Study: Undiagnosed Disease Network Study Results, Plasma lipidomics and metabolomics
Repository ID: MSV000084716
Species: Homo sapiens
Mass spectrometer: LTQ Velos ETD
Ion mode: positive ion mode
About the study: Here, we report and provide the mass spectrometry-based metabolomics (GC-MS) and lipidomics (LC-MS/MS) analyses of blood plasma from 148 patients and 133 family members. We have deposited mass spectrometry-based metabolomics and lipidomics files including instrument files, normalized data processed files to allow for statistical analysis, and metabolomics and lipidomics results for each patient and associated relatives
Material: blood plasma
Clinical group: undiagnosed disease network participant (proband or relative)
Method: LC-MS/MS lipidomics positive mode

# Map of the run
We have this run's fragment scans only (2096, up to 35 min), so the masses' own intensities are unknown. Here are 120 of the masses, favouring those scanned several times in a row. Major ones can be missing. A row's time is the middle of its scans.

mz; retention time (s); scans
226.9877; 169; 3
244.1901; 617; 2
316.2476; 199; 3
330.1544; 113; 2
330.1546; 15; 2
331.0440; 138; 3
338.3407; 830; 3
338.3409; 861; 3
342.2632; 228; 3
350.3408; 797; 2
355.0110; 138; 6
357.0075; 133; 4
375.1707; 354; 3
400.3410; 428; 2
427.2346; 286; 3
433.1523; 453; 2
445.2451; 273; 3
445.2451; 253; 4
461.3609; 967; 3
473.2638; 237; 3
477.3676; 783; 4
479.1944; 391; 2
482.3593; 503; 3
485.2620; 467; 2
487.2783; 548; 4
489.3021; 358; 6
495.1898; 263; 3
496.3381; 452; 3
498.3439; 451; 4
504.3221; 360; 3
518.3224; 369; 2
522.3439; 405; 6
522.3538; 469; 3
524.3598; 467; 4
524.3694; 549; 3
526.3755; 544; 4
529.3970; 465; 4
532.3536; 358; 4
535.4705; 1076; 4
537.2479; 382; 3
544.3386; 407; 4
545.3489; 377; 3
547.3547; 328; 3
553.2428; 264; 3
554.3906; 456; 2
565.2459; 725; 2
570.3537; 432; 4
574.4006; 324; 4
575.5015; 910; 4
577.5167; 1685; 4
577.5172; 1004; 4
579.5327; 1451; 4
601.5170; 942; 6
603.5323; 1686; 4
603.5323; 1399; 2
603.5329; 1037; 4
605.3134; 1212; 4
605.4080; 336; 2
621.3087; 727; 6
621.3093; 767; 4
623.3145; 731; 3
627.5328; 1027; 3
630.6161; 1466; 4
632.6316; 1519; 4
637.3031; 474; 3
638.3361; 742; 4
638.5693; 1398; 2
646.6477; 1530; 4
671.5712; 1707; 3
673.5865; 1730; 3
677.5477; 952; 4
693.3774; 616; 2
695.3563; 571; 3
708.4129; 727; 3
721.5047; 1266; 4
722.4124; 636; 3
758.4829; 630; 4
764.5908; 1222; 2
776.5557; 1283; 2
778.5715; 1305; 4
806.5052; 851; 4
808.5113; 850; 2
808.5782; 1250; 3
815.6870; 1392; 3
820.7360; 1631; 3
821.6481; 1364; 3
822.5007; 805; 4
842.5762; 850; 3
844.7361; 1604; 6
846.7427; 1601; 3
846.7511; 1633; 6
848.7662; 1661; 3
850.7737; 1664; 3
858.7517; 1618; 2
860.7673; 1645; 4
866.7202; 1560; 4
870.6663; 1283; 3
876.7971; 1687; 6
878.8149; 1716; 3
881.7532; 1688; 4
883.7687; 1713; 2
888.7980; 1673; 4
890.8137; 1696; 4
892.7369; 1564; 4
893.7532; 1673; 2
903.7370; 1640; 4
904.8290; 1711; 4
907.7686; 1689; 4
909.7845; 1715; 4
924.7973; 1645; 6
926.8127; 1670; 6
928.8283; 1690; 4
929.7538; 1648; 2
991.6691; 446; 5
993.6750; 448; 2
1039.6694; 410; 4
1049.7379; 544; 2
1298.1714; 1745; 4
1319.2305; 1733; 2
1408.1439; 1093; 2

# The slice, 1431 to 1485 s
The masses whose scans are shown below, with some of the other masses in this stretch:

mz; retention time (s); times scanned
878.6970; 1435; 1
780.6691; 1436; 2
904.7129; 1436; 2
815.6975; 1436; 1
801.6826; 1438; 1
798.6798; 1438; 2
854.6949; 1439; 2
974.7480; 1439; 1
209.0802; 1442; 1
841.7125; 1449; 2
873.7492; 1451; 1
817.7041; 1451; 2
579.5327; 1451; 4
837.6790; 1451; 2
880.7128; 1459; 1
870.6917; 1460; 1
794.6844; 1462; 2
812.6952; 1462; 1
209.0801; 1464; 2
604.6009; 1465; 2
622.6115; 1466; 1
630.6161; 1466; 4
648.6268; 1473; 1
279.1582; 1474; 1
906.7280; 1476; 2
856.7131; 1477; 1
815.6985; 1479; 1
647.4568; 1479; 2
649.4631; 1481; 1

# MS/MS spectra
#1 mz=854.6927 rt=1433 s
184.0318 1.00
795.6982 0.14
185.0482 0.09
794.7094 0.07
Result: Ion formula probably C50H97NO7P+. A better scan would help confirm this.

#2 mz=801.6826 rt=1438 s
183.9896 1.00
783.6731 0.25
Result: Precursor loses H2O to 783.6731. Ion formula probably C46H94N2O6P+. A better scan would help confirm this.

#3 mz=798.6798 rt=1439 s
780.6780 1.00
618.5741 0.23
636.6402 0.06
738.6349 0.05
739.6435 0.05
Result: Ion formula probably C47H92NO8+.

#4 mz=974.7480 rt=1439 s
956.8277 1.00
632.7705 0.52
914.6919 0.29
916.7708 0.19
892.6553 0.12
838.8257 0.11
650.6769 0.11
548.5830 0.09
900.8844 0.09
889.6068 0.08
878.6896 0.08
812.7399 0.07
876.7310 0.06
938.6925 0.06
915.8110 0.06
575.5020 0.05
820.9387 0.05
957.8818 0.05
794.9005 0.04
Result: Ion formula probably C54H104NO13+. A better scan would help confirm this.

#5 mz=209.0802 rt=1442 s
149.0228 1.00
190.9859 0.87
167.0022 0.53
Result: Ion formula probably C11H13O4+. Some main peaks are unassigned, so the spectrum may be mixed.

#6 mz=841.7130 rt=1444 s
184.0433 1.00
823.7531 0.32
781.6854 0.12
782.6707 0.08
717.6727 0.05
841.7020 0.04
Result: Likely the lipid SM 44:2;O2 (C49H97N2O6P, [M+H]+). A better scan would help confirm this. Estimated probability 0.76.

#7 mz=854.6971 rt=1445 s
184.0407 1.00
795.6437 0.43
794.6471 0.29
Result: Ion formula probably C50H97NO7P+. A better scan would help confirm this.

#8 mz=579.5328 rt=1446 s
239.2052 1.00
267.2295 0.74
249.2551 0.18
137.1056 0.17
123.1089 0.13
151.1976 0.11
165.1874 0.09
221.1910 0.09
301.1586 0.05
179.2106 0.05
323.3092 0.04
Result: Ion formula C37H71O4+; adduct and structure open. A better scan would help confirm this.

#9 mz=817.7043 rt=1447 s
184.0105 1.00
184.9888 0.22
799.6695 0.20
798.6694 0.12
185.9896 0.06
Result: Ion formula probably C47H96N2O6P+. What was isolated is the M+2 isotope of that ion.

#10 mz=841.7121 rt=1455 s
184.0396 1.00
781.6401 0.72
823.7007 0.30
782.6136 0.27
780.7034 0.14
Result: Precursor loses H2O to 823.7007. Likely the lipid SM 44:2;O2 (C49H97N2O6P, [M+H]+). A better scan would help confirm this. Estimated probability 0.74.

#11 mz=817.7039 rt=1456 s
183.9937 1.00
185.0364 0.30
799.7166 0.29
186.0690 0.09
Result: Ion formula probably C47H96N2O6P+. What was isolated is the M+2 isotope of that ion.

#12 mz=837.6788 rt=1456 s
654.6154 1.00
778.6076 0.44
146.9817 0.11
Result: Precursor loses C3H9N to 778.6076. Assigned product ions: 778.6076 C44H86NNaO6P+, 146.9817 C2H5NaO4P+. Likely the lipid SM 42:1;O2 (C47H95N2O6P, [M+Na]+). Estimated probability 0.83.

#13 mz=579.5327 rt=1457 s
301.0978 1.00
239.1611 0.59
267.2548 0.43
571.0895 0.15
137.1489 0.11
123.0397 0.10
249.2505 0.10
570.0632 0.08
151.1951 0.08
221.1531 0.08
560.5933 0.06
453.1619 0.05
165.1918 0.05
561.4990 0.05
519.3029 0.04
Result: Ion formula C37H71O4+; adduct and structure open. A better scan would help confirm this.

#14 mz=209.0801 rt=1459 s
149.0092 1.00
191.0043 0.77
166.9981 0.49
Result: Ion formula probably C11H13O4+. Some main peaks are unassigned, so the spectrum may be mixed.

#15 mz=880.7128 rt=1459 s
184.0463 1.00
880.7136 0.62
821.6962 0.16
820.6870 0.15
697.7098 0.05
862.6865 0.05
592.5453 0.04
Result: Ion formula probably C52H99NO7P+. A better scan would help confirm this.

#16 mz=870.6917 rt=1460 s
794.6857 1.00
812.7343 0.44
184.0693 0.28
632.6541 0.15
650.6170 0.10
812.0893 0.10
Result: Ion formula probably C50H97NO8P+.

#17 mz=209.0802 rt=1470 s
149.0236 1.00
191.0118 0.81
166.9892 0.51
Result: Reads as calcium adduct ion (CaC5H17N2O4+). A better scan would help confirm this. Estimated probability 0.73.

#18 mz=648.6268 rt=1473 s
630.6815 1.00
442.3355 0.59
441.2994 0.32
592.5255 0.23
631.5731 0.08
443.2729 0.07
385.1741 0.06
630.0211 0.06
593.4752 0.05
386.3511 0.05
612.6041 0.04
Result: Ion formula C42H82NO3+; adduct and structure open. A better scan would help confirm this.

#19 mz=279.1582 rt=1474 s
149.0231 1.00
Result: C16H23O4+; most likely C16H22O4 as [M+H]+. No structure assigned. Estimated probability 0.77. Class: Benzene and substituted derivatives.
Structure candidates for C16H22O4 [M+H]+, most likely first: Dibutyl phthalate, CCCCOC(=O)c1ccccc1C(=O)OCCCC 27%; Diisobutyl phthalate, CC(C)COC(=O)c1ccccc1C(=O)OCC(C)C 8%; Octyl hydrogen phthalate, CCCCCCCCOC(=O)c1ccccc1C(=O)O 6%; not listed 59%

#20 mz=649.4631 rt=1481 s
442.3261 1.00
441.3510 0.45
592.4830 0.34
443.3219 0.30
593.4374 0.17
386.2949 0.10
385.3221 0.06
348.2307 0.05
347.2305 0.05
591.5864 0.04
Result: Ion formula probably C42H64O3P+. What was isolated is the M+2 isotope of that ion.

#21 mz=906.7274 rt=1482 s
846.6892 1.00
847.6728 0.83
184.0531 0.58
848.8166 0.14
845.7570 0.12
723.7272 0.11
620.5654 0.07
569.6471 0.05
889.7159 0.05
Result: Ion formula probably C54H101NO7P+. A better scan would help confirm this.

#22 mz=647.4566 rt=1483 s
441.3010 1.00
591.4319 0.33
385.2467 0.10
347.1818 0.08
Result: Ion formula C42H64O3P+; adduct and structure open. A better scan would help confirm this.

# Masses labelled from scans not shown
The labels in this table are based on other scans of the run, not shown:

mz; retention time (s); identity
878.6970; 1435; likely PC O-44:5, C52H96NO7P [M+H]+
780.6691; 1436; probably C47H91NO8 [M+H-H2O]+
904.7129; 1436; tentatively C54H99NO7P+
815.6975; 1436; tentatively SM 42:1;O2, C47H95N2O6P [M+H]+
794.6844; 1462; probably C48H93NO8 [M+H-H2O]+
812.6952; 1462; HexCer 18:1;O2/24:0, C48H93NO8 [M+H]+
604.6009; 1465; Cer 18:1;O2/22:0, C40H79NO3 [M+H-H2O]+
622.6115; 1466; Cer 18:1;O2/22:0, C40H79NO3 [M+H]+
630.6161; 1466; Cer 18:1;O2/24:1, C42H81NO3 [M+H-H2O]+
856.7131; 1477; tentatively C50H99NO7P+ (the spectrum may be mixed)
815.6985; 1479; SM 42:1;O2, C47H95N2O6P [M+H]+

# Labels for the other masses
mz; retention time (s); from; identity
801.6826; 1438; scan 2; tentatively C46H94N2O6P+
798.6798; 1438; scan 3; tentatively C47H92NO8+
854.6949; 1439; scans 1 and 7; tentatively C50H97NO7P+
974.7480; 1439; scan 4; tentatively C54H104NO13+
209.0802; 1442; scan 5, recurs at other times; tentatively C11H13O4+ (the spectrum may be mixed) (perhaps background, or a peak's tail)
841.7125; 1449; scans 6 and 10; likely SM 44:2;O2, C49H97N2O6P [M+H]+
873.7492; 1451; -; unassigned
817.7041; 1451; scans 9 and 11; perhaps an isotope peak of C47H96N2O6P+
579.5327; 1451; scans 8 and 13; probably C37H71O4+
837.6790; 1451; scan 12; likely SM 42:1;O2, C47H95N2O6P [M+Na]+
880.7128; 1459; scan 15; tentatively C52H99NO7P+
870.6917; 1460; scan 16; tentatively C50H97NO8P+
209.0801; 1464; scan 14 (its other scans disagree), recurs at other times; tentatively C11H13O4+ (the spectrum may be mixed) (perhaps background, or a peak's tail)
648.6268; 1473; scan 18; probably C42H82NO3+
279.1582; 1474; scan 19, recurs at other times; probably C16H22O4 [M+H]+ (perhaps background, or a peak's tail)
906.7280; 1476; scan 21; tentatively C54H101NO7P+
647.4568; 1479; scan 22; probably C42H64O3P+
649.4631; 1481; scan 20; perhaps an isotope peak of C42H64O3P+